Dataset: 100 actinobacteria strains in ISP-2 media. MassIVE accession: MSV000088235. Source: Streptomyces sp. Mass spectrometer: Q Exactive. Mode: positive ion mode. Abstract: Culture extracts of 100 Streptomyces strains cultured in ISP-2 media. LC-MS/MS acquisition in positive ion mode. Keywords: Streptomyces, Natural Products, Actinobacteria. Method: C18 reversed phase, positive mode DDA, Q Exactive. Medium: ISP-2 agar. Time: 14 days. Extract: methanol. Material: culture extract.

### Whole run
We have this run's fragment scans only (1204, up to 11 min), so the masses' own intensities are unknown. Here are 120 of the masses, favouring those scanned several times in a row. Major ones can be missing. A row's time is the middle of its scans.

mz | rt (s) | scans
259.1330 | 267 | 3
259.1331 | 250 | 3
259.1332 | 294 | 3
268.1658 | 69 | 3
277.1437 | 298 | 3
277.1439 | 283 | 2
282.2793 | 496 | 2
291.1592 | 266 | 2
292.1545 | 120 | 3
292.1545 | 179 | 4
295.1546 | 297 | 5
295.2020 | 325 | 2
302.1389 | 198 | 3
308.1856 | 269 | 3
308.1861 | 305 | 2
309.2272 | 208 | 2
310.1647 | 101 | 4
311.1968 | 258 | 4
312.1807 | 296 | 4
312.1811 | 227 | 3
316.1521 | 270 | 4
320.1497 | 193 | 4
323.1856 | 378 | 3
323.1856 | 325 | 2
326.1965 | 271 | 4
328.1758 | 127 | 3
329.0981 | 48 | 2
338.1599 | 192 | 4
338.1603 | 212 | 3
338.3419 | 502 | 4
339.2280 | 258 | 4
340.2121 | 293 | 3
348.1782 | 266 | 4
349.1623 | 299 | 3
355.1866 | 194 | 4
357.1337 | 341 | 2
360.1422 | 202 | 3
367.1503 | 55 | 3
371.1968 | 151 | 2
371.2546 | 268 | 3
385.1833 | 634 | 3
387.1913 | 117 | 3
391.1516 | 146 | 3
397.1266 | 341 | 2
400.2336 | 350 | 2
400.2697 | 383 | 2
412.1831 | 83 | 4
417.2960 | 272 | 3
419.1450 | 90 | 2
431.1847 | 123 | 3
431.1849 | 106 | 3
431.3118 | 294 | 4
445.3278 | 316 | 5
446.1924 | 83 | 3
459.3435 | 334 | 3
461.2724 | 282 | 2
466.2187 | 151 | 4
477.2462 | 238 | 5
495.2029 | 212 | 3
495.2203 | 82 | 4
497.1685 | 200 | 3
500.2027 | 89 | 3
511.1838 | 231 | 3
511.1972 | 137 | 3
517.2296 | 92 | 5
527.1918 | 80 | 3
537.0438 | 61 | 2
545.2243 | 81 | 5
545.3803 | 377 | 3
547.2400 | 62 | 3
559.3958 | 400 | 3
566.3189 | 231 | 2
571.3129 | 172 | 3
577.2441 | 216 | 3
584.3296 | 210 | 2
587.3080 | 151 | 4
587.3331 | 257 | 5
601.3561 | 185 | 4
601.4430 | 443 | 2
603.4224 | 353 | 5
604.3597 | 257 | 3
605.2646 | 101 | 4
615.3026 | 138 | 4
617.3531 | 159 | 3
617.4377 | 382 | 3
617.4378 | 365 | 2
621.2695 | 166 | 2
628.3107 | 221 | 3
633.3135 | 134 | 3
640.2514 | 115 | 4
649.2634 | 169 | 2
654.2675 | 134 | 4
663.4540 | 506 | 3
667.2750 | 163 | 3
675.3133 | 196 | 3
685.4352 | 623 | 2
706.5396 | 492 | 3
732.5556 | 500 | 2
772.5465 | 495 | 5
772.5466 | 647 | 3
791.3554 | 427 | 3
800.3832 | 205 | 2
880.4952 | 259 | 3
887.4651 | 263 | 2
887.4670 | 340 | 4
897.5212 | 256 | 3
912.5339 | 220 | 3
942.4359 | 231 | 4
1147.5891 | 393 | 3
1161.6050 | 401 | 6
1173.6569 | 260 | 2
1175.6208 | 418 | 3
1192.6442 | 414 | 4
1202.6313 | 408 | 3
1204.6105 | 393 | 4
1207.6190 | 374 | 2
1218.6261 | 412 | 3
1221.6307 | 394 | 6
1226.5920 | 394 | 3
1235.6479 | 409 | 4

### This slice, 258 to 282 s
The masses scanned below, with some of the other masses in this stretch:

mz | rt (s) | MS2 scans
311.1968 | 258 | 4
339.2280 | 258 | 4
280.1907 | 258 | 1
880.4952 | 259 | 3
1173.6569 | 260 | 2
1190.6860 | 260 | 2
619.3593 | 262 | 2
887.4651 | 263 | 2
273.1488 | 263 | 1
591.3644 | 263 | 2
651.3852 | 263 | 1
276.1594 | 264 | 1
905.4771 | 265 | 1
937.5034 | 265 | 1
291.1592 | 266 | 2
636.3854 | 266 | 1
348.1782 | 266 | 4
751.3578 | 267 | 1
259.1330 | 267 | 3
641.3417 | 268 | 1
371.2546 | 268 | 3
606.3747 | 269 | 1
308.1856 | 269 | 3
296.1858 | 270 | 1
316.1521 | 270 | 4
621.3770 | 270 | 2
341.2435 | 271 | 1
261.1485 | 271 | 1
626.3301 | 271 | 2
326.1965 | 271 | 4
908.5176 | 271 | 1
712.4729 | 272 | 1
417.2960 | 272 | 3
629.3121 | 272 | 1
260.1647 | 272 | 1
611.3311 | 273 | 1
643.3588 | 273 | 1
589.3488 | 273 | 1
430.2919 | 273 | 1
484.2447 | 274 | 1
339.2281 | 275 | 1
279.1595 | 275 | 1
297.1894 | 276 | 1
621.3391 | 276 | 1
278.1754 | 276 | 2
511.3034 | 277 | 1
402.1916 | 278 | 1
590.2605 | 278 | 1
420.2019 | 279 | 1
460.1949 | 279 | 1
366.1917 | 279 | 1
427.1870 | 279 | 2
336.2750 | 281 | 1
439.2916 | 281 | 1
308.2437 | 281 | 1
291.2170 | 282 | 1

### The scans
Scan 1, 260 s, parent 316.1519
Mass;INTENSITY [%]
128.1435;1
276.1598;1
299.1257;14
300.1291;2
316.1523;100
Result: Peaks explained: 299.1257 C16H20NaO4+, 276.1598 C16H22NO3+, 128.1435 C8H18N+. The ion is C16H23NNaO4+. Estimated probability 0.95.

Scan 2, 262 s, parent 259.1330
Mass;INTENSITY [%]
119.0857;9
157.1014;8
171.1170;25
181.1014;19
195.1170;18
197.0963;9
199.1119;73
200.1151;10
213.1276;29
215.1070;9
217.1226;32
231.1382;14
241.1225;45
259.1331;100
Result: Assigned product ions: 241.1225 C16H17O2+, 217.1226 C14H17O2+, 213.1276 C15H17O+, 199.1119 C14H15O+. The ion is C16H19O3+. Estimated probability 1.00.

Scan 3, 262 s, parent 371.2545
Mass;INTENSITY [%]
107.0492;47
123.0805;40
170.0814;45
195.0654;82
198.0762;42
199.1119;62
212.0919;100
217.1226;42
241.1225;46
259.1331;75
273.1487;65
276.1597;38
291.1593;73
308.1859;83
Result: Likely formula C19H34N2O5 ([M+H]+, ion C19H35N2O5+). Estimated probability 0.87. Likely class: Carboxylic acids and derivatives. This scan alone may not settle the call.

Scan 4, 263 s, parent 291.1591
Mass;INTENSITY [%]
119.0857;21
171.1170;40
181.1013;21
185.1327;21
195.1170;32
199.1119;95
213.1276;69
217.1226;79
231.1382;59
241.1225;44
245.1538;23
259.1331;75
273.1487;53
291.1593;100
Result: Assigned product ions: 217.1226 C14H17O2+, 199.1119 C14H15O+. The ion is C17H23O4+. Estimated probability 1.00.

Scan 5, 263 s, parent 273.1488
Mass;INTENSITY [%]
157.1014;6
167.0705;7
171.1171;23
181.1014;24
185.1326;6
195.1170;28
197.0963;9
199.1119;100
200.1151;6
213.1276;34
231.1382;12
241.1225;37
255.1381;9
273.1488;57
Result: Assigned ions: 241.1225 C16H17O2+, 199.1119 C14H15O+. The ion is C17H21O3+. Estimated probability 1.00.

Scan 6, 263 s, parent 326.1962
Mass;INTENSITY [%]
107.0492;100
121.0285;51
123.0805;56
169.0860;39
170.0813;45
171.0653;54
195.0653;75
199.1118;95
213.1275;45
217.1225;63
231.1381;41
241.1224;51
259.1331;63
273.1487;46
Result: Assigned product ions: 199.1118 C14H15O+, 107.0492 C7H7O+. The ion is C17H28NO5+. Estimated probability 1.00.

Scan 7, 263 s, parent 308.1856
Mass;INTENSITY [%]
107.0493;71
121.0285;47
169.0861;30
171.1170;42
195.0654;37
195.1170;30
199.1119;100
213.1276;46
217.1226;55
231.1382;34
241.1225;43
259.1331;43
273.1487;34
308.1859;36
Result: Fragment formulas: 259.1331 C16H19O3+, 217.1226 C14H17O2+, 213.1276 C15H17O+, 199.1119 C14H15O+, 121.0285 C7H5O2+, 107.0493 C7H7O+. The ion is C17H26NO4+. Estimated probability 1.00.

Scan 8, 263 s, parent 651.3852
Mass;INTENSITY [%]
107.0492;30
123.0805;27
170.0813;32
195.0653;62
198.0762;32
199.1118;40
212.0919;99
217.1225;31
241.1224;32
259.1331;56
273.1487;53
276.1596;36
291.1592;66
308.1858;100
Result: Fragments: 308.1858 C17H26NO4+, 291.1592 C17H23O4+, 273.1487 C17H21O3+, 259.1331 C16H19O3+, 212.0919 C10H14NO4+, 195.0653 C10H11O4+. Best ion formula, uncertain: C34H55N2O10+. Estimated probability 0.77.

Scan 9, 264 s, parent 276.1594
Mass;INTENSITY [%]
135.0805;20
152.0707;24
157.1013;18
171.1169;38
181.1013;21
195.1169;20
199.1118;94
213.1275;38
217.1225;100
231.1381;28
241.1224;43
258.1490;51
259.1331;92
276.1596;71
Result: Assigned ions: 259.1331 C16H19O3+, 258.1490 C16H20NO2+, 217.1225 C14H17O2+, 199.1118 C14H15O+. The ion is C16H22NO3+. Estimated probability 1.00.

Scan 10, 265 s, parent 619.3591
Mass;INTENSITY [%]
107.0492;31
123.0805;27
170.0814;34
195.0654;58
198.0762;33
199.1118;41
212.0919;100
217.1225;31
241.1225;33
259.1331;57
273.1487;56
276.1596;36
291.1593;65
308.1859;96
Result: Best ion formula, uncertain: C33H51N2O9+. This scan alone may not settle the call. Estimated probability 0.75.

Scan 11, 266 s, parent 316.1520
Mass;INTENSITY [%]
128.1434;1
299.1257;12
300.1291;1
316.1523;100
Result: Fragment formulas: 299.1257 C16H20NaO4+, 128.1434 C8H18N+. The ion is C16H23NNaO4+. Estimated probability 0.95.

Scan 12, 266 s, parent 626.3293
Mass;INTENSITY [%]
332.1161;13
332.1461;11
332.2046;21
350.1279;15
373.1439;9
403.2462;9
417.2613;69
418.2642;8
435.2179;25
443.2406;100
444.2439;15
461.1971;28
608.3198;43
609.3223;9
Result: Precursor loses H2O to 608.3198. No formula scored well. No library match.

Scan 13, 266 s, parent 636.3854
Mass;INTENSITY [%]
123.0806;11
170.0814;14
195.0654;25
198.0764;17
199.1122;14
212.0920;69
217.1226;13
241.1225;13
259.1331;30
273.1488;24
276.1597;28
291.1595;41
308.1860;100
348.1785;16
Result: Fragments with one fitting formula: 170.0814 C8H12NO3+, 123.0806 C8H11O+. Formula candidates: C33H54N3O9+ 0.11. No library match.

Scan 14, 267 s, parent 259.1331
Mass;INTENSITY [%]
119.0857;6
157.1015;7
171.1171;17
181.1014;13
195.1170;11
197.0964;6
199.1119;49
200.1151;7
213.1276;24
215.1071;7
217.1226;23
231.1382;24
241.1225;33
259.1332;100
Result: Assigned product ions: 241.1225 C16H17O2+, 231.1382 C15H19O2+, 199.1119 C14H15O+. The ion is C16H19O3+. Estimated probability 1.00.

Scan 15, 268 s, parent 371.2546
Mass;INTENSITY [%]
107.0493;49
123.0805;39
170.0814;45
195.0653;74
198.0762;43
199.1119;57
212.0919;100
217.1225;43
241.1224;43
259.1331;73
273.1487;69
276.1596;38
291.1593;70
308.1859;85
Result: Likely formula C19H34N2O5 ([M+H]+, ion C19H35N2O5+). This scan alone may not settle the call. Estimated probability 0.77.

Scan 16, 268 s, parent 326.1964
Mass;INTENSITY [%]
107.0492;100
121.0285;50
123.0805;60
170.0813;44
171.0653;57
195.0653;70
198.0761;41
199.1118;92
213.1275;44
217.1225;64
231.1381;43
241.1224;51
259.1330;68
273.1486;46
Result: Peaks explained: 259.1330 C16H19O3+, 199.1118 C14H15O+, 195.0653 C10H11O4+, 107.0492 C7H7O+. The ion is C17H28NO5+. Estimated probability 1.00.

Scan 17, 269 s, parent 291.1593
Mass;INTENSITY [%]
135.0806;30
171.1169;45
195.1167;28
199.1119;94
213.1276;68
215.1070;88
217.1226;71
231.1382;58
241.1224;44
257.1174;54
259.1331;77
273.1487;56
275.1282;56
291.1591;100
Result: The ion is C17H23O4+. Estimated probability 1.00.

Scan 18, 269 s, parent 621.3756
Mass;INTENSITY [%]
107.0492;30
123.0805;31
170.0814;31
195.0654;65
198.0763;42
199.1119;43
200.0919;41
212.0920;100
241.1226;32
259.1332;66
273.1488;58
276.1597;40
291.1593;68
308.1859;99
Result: Formula candidates: C33H53N2O9+ 0.11. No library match.

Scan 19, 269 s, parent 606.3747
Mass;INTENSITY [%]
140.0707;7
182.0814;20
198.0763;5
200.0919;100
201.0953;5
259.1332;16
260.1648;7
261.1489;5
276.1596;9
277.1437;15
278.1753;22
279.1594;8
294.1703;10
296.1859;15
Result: Formula candidates: C32H52N3O8+ 0.26; C30H57NO9P+ 0.23. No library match.

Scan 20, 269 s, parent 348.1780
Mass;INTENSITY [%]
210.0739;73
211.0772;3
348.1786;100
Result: Best ion formula, uncertain: C17H27NNaO5+. Estimated probability 0.66.

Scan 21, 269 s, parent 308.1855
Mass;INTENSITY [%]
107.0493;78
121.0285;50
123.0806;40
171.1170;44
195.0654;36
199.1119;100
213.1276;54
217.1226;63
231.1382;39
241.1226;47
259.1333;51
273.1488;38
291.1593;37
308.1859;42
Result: Fragments: 217.1226 C14H17O2+, 213.1276 C15H17O+, 199.1119 C14H15O+, 107.0493 C7H7O+. The ion is C17H26NO4+. Estimated probability 1.00.

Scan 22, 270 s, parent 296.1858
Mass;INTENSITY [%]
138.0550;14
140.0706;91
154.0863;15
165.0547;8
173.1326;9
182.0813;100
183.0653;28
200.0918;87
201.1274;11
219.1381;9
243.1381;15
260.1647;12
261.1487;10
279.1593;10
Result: Fragment formulas: 243.1381 C16H19O2+, 200.0918 C9H14NO4+, 183.0653 C9H11O4+, 182.0813 C9H12NO3+, 154.0863 C8H12NO2+, 140.0706 C7H10NO2+. The ion is C16H26NO4+. Estimated probability 1.00.

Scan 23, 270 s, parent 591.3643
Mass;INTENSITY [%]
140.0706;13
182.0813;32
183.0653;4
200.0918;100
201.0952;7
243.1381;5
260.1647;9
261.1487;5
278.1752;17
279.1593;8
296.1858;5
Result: Assigned product ions: 278.1752 C16H24NO3+, 200.0918 C9H14NO4+, 182.0813 C9H12NO3+. The ion is C32H51N2O8+. Estimated probability 0.98.

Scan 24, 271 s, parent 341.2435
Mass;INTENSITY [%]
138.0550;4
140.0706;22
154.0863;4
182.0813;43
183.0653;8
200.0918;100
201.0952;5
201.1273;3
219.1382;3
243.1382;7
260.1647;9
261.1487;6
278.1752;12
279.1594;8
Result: Assigned product ions: 278.1752 C16H24NO3+, 200.0918 C9H14NO4+, 182.0813 C9H12NO3+, 140.0706 C7H10NO2+. Best ion formula, uncertain: C18H33N2O4+. Estimated probability 0.81.

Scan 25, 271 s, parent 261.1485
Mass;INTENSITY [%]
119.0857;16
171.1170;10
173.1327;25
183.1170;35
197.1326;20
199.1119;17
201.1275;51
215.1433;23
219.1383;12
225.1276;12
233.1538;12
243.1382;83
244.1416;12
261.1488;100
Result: Fragment formulas: 243.1382 C16H19O2+, 201.1275 C14H17O+, 183.1170 C14H15+. Level 3: related to the [M+H]+ ion of Terrecyclic Acid, C=C1C(=O)CC2C3CCC(C(=O)O)C12CC3(C)C, with +C (+12.0000 Da). Likely C16H20O3, observed as [M+H]+. The scaffold is a hypothesis.

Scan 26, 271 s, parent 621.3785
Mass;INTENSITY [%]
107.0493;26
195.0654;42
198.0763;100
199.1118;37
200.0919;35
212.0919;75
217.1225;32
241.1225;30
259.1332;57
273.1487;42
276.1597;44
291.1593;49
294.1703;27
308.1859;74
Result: Fragments with one fitting formula: 107.0493 C7H7O+. No formula scored well. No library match.

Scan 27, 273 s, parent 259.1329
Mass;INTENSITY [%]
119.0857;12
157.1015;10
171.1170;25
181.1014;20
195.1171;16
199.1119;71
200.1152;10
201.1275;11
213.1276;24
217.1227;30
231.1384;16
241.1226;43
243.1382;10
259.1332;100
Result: Fragments: 241.1226 C16H17O2+, 217.1227 C14H17O2+, 199.1119 C14H15O+. The ion is C16H19O3+. Estimated probability 1.00.

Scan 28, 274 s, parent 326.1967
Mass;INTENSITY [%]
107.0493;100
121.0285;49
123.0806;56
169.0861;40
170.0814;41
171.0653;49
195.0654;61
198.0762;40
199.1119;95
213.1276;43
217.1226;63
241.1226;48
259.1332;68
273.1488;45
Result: Fragments: 259.1332 C16H19O3+, 217.1226 C14H17O2+, 199.1119 C14H15O+, 195.0654 C10H11O4+, 123.0806 C8H11O+, 107.0493 C7H7O+. The ion is C17H28NO5+. Estimated probability 1.00.

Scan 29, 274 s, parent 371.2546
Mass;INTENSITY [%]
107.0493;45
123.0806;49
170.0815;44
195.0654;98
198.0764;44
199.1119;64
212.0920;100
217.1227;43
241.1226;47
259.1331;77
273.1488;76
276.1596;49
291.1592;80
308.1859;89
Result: Fragments with one fitting formula: 170.0815 C8H12NO3+, 123.0806 C8H11O+, 107.0493 C7H7O+. No formula scored well. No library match.

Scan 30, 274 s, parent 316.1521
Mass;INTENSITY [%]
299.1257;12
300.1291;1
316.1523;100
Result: The ion is C16H23NNaO4+. Estimated probability 0.95.

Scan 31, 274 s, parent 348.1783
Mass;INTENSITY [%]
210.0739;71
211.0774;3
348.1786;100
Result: Best ion formula, uncertain: C17H27NNaO5+. Estimated probability 0.66.

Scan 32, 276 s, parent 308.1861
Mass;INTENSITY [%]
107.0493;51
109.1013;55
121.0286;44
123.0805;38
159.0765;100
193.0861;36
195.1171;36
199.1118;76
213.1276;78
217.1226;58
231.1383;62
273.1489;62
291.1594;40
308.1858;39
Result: Precursor loses NH3 to 291.1594, H2O + NH3 to 273.1489, C3H9NO2 to 217.1226. Fragments: 213.1276 C15H17O+, 199.1118 C14H15O+. Likely formula C17H25NO4 ([M+H]+, ion C17H26NO4+). Estimated probability 0.73.

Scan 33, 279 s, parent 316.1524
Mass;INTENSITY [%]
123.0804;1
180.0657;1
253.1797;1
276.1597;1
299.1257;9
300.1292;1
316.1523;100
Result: Precursor loses NH3 to 299.1257. Best ion formula, uncertain: C16H23NNaO4+. Estimated probability 0.66.

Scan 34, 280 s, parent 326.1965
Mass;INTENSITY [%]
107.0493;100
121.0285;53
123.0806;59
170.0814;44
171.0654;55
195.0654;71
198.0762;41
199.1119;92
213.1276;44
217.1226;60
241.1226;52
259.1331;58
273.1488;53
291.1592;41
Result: Fragment formulas: 199.1119 C14H15O+, 107.0493 C7H7O+. The ion is C17H28NO5+. Estimated probability 1.00.

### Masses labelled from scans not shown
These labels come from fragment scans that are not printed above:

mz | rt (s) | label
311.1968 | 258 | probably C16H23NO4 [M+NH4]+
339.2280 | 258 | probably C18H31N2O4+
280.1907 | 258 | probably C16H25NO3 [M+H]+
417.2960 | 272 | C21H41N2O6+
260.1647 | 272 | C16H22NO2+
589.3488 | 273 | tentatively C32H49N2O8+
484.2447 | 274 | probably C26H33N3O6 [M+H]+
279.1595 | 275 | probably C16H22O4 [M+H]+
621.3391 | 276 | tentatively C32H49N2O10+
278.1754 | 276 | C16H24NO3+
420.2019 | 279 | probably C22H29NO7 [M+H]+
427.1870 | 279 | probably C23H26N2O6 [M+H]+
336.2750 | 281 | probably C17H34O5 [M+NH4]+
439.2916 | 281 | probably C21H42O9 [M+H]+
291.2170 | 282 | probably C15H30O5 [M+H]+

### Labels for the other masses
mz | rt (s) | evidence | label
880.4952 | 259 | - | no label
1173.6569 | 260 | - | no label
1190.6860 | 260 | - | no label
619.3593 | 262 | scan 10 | tentatively C33H51N2O9+
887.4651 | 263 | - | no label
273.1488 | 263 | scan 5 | C17H21O3+
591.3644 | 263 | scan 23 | C32H51N2O8+
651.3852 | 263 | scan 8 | tentatively C34H55N2O10+
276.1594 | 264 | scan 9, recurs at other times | C16H22NO3+ (perhaps background, or a peak's tail)
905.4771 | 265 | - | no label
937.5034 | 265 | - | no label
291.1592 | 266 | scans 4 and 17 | C17H23O4+
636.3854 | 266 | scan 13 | no label
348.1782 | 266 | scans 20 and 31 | tentatively C17H27NNaO5+
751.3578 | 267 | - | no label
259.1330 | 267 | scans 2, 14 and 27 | C16H19O3+
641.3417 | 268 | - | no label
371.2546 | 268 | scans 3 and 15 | probably C19H34N2O5 [M+H]+
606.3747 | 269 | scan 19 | no label
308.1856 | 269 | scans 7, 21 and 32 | probably C17H25NO4 [M+H]+
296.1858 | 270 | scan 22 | C16H26NO4+
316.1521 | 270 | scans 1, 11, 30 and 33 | C16H23NNaO4+
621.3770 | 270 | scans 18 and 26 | no label
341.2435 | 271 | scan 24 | tentatively C18H33N2O4+
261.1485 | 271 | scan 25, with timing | probably [M+H-H2O]+ of the molecule that gives 279.1595 (C16H22O4)
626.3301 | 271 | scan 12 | no label
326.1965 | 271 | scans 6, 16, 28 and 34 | C17H28NO5+
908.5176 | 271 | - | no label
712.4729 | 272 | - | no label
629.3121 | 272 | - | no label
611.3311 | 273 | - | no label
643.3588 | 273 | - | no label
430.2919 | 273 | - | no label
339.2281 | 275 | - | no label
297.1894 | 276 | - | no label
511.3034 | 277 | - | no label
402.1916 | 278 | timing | probably [M+H-H2O]+ of the molecule that gives 420.2019 (C22H29NO7)
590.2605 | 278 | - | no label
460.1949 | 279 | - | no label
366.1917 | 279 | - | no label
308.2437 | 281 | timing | probably [M+NH4]+ of the molecule that gives 291.2170 (C15H30O5)

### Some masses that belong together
- At 275 s, 2 masses probably come from one molecule, C16H22O4: 279.1595 [M+H]+ and 261.1485 [M+H-H2O]+.
- At 279 s, 2 masses probably come from one molecule, C22H29NO7: 420.2019 [M+H]+ and 402.1916 [M+H-H2O]+.
- At 282 s, 2 masses probably come from one molecule, C15H30O5: 291.2170 [M+H]+ and 308.2437 [M+NH4]+.